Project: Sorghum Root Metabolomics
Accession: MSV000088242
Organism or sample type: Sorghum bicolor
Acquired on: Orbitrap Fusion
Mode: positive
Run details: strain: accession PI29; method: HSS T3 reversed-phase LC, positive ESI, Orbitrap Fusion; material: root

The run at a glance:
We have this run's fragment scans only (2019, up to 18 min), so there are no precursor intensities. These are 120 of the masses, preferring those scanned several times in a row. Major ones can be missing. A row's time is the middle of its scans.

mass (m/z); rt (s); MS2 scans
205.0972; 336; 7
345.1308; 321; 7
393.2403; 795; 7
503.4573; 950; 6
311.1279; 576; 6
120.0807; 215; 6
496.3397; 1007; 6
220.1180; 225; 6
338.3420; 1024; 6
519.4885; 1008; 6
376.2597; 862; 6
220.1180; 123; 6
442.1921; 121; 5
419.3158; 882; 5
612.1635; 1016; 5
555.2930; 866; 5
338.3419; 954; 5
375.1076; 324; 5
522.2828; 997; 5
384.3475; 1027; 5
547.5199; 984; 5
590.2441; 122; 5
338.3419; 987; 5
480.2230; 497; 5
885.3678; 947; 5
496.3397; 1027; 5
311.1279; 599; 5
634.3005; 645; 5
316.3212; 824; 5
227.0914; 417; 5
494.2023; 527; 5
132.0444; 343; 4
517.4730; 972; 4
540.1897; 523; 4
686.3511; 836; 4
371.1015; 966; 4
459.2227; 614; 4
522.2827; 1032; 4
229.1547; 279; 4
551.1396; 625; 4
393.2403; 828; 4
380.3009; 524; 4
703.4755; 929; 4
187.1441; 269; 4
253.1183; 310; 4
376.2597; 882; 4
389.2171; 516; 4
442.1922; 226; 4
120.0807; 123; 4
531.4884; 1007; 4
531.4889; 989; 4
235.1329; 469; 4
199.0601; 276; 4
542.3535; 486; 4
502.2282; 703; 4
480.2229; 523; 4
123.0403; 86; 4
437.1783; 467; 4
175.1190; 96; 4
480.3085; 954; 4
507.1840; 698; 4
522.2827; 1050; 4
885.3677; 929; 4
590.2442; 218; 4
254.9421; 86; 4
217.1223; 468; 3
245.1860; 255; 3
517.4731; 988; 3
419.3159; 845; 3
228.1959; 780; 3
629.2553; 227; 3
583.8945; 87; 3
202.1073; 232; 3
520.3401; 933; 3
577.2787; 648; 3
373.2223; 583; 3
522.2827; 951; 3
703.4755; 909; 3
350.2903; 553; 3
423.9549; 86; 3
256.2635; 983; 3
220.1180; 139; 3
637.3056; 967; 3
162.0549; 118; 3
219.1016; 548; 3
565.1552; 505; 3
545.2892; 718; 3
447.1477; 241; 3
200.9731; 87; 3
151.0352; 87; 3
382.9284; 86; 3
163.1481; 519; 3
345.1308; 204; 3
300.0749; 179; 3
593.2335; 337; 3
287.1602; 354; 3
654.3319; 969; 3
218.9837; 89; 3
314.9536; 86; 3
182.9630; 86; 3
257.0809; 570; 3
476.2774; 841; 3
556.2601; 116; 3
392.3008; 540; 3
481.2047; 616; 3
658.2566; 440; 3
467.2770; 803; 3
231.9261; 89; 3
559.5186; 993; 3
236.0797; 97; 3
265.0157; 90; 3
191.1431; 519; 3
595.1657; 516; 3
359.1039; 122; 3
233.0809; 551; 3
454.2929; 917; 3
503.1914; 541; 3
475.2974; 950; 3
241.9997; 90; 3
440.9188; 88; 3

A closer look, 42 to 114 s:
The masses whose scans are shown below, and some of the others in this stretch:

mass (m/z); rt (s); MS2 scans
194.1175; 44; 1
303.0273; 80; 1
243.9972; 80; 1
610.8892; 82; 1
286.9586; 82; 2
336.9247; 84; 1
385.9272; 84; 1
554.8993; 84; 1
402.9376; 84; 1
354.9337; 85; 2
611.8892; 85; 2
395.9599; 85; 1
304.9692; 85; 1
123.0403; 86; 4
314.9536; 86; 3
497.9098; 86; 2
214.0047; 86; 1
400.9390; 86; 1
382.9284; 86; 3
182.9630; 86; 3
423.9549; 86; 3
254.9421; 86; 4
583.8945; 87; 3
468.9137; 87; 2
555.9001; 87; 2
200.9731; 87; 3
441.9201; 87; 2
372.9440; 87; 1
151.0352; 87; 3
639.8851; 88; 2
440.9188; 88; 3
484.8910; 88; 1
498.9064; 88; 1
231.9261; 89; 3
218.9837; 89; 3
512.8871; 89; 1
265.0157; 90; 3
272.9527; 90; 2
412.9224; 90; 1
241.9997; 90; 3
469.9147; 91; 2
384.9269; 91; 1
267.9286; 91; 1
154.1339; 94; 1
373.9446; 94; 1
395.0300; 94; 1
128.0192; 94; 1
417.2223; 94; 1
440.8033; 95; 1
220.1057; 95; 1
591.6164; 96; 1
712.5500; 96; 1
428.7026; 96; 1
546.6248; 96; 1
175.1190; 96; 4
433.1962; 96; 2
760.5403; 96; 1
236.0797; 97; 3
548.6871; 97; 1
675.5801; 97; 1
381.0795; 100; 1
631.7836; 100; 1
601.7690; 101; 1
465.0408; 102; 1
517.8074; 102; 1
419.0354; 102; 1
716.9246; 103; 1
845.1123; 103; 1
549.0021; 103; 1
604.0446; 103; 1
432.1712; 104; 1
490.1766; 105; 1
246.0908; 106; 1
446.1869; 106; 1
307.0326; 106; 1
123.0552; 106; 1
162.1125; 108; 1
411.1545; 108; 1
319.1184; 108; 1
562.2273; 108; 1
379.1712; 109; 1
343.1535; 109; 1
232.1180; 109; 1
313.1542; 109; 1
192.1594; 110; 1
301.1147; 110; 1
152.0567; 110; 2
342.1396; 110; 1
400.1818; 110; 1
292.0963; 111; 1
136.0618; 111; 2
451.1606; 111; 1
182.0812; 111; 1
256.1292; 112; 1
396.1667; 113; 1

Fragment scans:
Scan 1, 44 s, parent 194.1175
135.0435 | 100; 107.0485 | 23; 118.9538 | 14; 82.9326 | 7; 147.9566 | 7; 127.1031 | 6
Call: Composition C11H16NO2+; not identified further. Estimated probability 0.99.
Peak assignments: 107.0485 C7H7O+ (loss of C4H9NO); 135.0435 C8H7O2+ (loss of C3H9N)

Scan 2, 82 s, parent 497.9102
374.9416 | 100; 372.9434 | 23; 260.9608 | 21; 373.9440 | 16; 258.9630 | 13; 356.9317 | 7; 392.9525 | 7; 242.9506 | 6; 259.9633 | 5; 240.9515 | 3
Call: Reads as inorganic or metal-containing ion. Estimated probability 0.80.

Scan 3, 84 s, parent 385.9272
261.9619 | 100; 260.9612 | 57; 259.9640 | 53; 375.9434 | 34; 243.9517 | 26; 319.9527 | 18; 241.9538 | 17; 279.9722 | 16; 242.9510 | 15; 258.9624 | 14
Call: Reads as inorganic or metal-containing ion. Estimated probability 0.80.

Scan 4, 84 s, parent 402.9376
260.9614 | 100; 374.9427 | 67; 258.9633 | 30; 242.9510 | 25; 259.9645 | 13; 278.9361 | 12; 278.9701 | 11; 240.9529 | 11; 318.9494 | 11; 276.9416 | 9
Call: Reads as inorganic or metal-containing ion. Estimated probability 0.80.

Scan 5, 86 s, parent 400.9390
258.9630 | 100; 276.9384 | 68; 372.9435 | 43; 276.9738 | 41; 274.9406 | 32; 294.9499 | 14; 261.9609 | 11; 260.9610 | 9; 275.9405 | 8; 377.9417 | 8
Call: Reads as inorganic or metal-containing ion. Estimated probability 0.80.

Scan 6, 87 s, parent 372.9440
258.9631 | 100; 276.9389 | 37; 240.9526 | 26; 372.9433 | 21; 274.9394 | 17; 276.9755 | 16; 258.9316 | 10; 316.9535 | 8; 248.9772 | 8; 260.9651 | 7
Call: Reads as inorganic or metal-containing ion. Estimated probability 0.80.

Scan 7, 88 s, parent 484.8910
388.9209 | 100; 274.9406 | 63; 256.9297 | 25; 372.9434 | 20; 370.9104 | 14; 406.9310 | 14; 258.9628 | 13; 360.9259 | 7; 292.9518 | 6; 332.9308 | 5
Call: Reads as inorganic or metal-containing ion. Estimated probability 0.80.

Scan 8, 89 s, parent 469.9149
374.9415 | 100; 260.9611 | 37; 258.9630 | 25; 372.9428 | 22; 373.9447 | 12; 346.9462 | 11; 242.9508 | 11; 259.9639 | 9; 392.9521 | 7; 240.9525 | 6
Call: Reads as inorganic or metal-containing ion. Estimated probability 0.80.

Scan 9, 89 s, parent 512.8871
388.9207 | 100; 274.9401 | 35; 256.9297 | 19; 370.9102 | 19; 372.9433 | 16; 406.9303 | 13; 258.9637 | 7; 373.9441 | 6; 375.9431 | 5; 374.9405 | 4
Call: Reads as inorganic or metal-containing ion. Estimated probability 0.80.

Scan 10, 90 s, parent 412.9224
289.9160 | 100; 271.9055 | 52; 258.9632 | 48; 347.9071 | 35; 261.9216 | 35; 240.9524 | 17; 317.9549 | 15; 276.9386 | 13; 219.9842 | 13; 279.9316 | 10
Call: Reads as inorganic or metal-containing ion. Estimated probability 0.80.

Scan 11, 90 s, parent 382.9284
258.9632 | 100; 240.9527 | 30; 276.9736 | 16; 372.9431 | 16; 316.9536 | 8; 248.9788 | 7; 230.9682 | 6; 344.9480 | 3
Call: Reads as inorganic or metal-containing ion. Estimated probability 0.80.

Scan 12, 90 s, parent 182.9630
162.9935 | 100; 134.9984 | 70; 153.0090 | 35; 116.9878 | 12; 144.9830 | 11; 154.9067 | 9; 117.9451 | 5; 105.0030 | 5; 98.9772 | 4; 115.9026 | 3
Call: Tentative composition C11ClO+. This ion alone may not settle the call. Much of the strong signal is not assigned to this ion.

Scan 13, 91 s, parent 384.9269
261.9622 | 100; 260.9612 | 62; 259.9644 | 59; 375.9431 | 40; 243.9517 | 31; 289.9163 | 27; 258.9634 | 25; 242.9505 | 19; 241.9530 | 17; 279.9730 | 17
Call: Reads as inorganic or metal-containing ion. Estimated probability 0.80.

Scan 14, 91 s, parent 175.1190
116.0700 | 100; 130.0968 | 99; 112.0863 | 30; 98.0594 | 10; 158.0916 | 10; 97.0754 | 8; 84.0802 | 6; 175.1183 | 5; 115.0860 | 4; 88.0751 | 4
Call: Arginine, NC(N)=NCCCC(N)C(=O)O; C6H14N4O2, [M+H]+. No standard was run. Estimated probability 0.91. Class: Carboxylic acids and derivatives.
Peak assignments: 84.0802 C5H10N+ (loss of CH5N3O2); 97.0754 C5H9N2+ (loss of CH6N2O2); 98.0594 C5H8NO+ (loss of CH7N3O); 112.0863 C5H10N3+ (loss of CH5NO2); 115.0860 C5H11N2O+ (loss of CH4N2O); 116.0700 C5H10NO2+ (piece *CCCC(N)C(=O)O); 130.0968 C5H12N3O+ (loss of CH3NO); 158.0916 C6H12N3O2+ (loss of NH3); 175.1183 C6H15N4O2+ precursor
Chance of each structure for C6H14N4O2 [M+H]+: 0.91 Arginine, NC(N)=NCCCC(N)C(=O)O; 0.09 other

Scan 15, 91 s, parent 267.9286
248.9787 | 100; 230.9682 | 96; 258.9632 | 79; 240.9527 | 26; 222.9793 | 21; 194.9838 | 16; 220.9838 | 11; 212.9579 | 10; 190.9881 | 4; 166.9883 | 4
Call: Reads as inorganic or metal-containing ion. Estimated probability 0.80.

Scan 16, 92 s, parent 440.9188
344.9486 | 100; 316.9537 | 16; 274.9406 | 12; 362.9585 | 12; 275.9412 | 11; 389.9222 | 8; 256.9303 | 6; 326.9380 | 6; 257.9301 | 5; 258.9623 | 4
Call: Reads as inorganic or metal-containing ion. Estimated probability 0.80.

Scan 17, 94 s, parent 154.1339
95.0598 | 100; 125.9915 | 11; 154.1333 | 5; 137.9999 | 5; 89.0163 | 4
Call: Likely formula C8H15N3 ([M+H]+, ion C8H16N3+). Estimated probability 0.96.
Peak assignments: 95.0598 C5H7N2+ (loss of C3H9N); 154.1333 C8H16N3+ precursor

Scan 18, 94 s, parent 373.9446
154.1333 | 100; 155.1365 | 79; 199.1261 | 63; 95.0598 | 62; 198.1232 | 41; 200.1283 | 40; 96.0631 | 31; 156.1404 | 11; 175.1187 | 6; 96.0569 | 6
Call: Small ions: 154.1333 C8H16N3+, 95.0598 C5H7N2+.

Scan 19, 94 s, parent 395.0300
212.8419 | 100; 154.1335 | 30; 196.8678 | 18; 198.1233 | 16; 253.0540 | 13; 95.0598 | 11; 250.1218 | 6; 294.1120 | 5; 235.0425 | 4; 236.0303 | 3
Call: Small ions: 154.1335 C8H16N3+, 95.0598 C5H7N2+.

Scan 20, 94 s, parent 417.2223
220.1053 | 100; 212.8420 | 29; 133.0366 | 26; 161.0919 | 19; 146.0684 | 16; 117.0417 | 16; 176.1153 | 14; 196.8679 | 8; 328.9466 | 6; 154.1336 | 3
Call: Tentative composition C18H30N6NaO4+. Estimated probability 0.58.
Peak assignments: 117.0417 C5H6N2Na+; 133.0366 C5H6N2NaO+; 146.0684 C6H9N3Na+; 161.0919 C6H13N2O3+; 176.1153 C8H15N3Na+; 220.1053 C9H15N3NaO2+

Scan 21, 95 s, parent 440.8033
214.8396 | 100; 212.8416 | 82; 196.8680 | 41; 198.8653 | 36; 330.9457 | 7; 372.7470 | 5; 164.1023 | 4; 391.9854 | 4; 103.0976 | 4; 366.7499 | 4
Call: Reads as inorganic or metal-containing ion. Estimated probability 0.65.

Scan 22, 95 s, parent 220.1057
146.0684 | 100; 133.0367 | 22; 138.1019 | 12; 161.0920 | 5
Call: Tentatively Hercynine, C[N+](C)(C)C(Cc1cnc[nH]1)C(=O)[O-] (C9H15N3O2, [M+Na]+). Estimated probability 0.56. Class: Carboxylic acids and derivatives.
Peak assignments: 133.0367 C5H6N2NaO+ (loss of C4H9NO); 138.1019 C7H12N3+ (loss of C2H3NaO2); 146.0684 C6H9N3Na+ (loss of C3H6O2)
Chance of each structure for C9H15N3O2 [M+Na]+: 0.56 Hercynine, C[N+](C)(C)C(Cc1cnc[nH]1)C(=O)[O-]; 0.44 other

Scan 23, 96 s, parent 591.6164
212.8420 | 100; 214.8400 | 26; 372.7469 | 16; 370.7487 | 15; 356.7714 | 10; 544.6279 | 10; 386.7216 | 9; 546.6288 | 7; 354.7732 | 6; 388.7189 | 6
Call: Reads as inorganic or metal-containing ion. Estimated probability 0.80.

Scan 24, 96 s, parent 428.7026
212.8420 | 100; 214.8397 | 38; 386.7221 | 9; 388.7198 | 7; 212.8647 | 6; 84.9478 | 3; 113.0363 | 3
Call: Reads as inorganic or metal-containing ion. Estimated probability 0.80.

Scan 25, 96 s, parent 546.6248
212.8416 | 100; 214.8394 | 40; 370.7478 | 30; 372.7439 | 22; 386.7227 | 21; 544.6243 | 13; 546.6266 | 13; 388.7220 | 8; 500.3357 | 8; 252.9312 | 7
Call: Reads as inorganic or metal-containing ion. Estimated probability 0.80.

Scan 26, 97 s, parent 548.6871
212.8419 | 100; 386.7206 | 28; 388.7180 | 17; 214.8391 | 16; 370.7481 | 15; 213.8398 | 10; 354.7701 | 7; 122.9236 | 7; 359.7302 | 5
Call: Reads as inorganic or metal-containing ion. Estimated probability 0.65.

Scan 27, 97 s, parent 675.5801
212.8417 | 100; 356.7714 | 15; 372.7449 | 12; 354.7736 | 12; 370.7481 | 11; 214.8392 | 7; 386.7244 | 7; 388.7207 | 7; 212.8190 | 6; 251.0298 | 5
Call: Reads as inorganic or metal-containing ion. Estimated probability 0.65.

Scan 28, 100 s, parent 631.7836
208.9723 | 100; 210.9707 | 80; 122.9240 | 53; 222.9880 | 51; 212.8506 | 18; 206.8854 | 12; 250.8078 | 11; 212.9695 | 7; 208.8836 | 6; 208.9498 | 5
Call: Reads as inorganic or metal-containing ion. Estimated probability 0.80.

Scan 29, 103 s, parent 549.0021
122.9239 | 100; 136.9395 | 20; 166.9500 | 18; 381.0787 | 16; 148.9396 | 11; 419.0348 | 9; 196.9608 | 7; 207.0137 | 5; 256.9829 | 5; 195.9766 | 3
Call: Reads as inorganic or metal-containing ion. Estimated probability 0.80.

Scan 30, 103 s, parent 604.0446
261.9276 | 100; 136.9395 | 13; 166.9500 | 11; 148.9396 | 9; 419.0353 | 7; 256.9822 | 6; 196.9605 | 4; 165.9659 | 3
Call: Reads as inorganic or metal-containing ion. Estimated probability 0.65.

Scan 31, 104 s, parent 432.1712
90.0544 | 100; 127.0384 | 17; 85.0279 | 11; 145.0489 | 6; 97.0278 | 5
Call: Tentative composition C15H30NO13+. This ion alone may not settle the call. Estimated probability 0.81.
Peak assignments: 85.0279 C4H5O2+; 90.0544 C3H8NO2+; 97.0278 C5H5O2+; 127.0384 C6H7O3+; 145.0489 C6H9O4+

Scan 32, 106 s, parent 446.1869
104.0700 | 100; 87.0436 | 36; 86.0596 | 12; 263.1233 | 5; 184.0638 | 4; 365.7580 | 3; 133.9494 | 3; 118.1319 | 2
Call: Small ions: 104.0700 C4H10NO2+, 87.0436 C4H7O2+, 86.0596 C4H8NO+.

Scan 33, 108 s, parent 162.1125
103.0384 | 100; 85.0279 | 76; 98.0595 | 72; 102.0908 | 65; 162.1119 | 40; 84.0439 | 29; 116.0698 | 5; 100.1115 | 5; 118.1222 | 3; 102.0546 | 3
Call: Composition C7H16NO3+; not identified further. Estimated probability 1.00. Class: Organonitrogen compounds.
Peak assignments: 84.0439 C4H6NO+; 85.0279 C4H5O2+; 98.0595 C5H8NO+; 100.1115 C6H14N+ (loss of CH2O3); 102.0908 C5H12NO+ (loss of C2H4O2); 103.0384 C4H7O3+ (loss of C3H9N); 116.0698 C5H10NO2+ (loss of C2H6O); 162.1119 C7H16NO3+ precursor

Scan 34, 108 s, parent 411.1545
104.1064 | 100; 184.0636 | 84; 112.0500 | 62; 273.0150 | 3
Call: Small ions: 112.0500 C4H6N3O+, 104.1064 C5H14NO+.

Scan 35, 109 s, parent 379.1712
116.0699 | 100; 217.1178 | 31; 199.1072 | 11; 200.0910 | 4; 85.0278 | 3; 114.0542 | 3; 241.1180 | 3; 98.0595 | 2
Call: Likely formula C15H26N2O9 ([M+H]+, ion C15H27N2O9+). Estimated probability 0.71.
Peak assignments: 116.0699 C5H10NO2+; 199.1072 C9H15N2O3+; 217.1178 C9H17N2O4+

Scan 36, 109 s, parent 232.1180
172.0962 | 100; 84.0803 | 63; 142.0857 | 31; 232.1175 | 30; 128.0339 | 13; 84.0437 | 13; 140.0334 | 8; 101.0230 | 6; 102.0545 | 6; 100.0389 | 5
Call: Likely formula C10H17NO5 ([M+H]+, ion C10H18NO5+). Estimated probability 0.83.
Peak assignments: 84.0437 C4H6NO+; 84.0803 C5H10N+; 100.0389 C4H6NO2+; 101.0230 C4H5O3+; 102.0545 C4H8NO2+; 128.0339 C5H6NO3+; 142.0857 C7H12NO2+ (loss of C3H6O3); 172.0962 C8H14NO3+ (loss of C2H4O2); 232.1175 C10H18NO5+ precursor

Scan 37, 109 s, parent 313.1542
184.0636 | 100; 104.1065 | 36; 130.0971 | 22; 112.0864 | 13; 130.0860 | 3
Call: Small ions: 130.0971 C5H12N3O+, 112.0864 C5H10N3+, 104.1065 C5H14NO+.

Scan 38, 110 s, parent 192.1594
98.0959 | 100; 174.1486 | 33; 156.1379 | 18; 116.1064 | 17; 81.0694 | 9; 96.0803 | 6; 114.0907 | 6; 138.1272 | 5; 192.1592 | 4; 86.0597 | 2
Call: Level 3: C9H21NO3 | [M+H]+ | Triisopropanolamine or isomer | CC(O)CN(CC(C)O)CC(C)O.
Peak assignments: 81.0694 C6H9+; 96.0803 C6H10N+; 98.0959 C6H12N+; 114.0907 C6H12NO+; 116.1064 C6H14NO+ (loss of C3H8O2); 138.1272 C9H16N+ (loss of 3 H2O); 156.1379 C9H18NO+ (loss of 2 H2O); 174.1486 C9H20NO2+ (loss of H2O); 192.1592 C9H22NO3+ precursor

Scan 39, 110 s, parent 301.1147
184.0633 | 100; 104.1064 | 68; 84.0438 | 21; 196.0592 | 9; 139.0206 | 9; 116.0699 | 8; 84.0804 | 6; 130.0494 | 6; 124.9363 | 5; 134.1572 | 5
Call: Small ions: 130.0494 C5H8NO3+, 116.0699 C5H10NO2+, 104.1064 C5H14NO+, 84.0804 C5H10N+, 84.0438 C4H6NO+.

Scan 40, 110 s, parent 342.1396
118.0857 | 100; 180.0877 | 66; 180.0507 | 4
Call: Tentative composition C12H24NO10+. This ion alone may not settle the call. Estimated probability 0.66.

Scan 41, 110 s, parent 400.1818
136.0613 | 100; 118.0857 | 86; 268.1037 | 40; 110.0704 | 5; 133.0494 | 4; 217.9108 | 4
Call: Small ions: 136.0613 C5H6N5+, 118.0857 C5H12NO2+, 110.0704 C5H8N3+.

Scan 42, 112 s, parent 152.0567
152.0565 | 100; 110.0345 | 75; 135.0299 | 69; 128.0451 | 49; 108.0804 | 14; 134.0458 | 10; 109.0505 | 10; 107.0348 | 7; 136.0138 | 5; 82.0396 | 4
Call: Neutral formula C5H5N5O ([M+H]+); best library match guanine, SMILES [nH]1c(N)nc(=O)c2[nH]cnc12. Class: Organoheterocyclic compounds / Imidazopyrimidines.
Peak assignments: 109.0505 C4H5N4+ (loss of HNCO); 110.0345 C4H4N3O+ (loss of CH2N2); 134.0458 C5H4N5+ (loss of H2O); 135.0299 C5H3N4O+ (loss of NH3); 152.0565 C5H6N5O+ precursor

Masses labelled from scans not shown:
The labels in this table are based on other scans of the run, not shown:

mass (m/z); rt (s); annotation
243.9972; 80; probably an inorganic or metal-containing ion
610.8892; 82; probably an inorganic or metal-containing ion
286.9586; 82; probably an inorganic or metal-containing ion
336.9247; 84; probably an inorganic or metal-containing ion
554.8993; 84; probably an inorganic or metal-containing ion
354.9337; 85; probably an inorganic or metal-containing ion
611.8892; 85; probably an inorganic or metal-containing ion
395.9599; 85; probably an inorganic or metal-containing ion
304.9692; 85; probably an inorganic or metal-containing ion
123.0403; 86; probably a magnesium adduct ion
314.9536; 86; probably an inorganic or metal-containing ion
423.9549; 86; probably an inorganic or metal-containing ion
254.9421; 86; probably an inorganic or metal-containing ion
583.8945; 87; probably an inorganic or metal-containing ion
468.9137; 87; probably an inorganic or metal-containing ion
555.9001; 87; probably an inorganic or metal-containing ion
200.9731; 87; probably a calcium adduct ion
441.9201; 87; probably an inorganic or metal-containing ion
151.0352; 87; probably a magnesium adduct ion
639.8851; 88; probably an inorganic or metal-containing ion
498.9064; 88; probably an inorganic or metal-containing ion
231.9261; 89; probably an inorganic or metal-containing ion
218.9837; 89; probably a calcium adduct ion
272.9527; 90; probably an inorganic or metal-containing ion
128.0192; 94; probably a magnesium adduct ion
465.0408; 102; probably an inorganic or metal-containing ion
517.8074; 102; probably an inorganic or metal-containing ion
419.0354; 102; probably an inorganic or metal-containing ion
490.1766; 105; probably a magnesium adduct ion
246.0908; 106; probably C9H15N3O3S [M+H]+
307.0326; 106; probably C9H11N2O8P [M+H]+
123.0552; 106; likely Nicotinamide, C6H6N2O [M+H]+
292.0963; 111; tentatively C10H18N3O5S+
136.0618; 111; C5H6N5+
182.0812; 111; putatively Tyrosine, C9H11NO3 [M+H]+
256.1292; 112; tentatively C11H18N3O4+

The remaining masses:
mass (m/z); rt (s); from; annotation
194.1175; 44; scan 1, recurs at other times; C11H16NO2+ (perhaps background, or a peak's tail)
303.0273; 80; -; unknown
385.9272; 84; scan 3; probably an inorganic or metal-containing ion
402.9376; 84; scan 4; probably an inorganic or metal-containing ion
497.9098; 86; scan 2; probably an inorganic or metal-containing ion
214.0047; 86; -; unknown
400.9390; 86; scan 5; probably an inorganic or metal-containing ion
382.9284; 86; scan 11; probably an inorganic or metal-containing ion
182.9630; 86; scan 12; tentatively C11ClO+ (the spectrum may be mixed)
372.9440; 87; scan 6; probably an inorganic or metal-containing ion
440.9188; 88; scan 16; probably an inorganic or metal-containing ion
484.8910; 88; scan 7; probably an inorganic or metal-containing ion
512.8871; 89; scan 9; probably an inorganic or metal-containing ion
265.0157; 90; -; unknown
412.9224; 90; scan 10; probably an inorganic or metal-containing ion
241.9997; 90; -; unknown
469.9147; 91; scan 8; probably an inorganic or metal-containing ion
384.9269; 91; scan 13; probably an inorganic or metal-containing ion
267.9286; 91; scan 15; probably an inorganic or metal-containing ion
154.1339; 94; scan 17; probably C8H15N3 [M+H]+
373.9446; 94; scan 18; unknown
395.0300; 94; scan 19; unknown
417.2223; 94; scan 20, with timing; probably [2M+Na]+ of the molecule that gives 220.1057 (tentatively Hercynine)
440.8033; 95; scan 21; probably an inorganic or metal-containing ion
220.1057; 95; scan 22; tentatively Hercynine, C9H15N3O2 [M+Na]+
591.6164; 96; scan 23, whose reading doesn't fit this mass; unknown
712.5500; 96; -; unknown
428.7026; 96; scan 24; probably an inorganic or metal-containing ion
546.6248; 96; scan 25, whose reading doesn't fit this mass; unknown
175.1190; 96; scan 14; Arginine, C6H14N4O2 [M+H]+
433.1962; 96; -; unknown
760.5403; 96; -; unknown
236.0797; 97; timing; probably [M+K]+ of the molecule that gives 220.1057 (tentatively Hercynine)
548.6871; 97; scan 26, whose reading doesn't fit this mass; unknown
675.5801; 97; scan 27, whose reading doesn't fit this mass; unknown
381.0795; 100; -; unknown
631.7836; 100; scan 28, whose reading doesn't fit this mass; unknown
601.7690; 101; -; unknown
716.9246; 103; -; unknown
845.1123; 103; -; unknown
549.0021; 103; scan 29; probably an inorganic or metal-containing ion
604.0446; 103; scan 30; probably an inorganic or metal-containing ion
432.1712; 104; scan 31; tentatively C15H30NO13+
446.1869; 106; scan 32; unknown
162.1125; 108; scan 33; C7H16NO3+
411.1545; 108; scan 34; unknown
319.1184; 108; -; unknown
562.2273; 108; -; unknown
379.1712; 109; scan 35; probably C15H26N2O9 [M+H]+
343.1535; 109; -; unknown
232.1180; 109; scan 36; probably C10H17NO5 [M+H]+
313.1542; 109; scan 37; unknown
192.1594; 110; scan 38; tentatively Triisopropanolamine or an isomer, C9H21NO3 [M+H]+, usually a lab contaminant
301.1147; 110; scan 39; unknown
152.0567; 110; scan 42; putatively guanine, C5H5N5O [M+H]+
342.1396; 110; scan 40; tentatively C12H24NO10+
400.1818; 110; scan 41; unknown
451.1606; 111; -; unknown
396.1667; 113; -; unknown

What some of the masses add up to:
- At 95 s, 3 masses probably come from one molecule, tentatively Hercynine (C9H15N3O2): 220.1057 [M+Na]+, 236.0797 [M+K]+ and 417.2223 [2M+Na]+.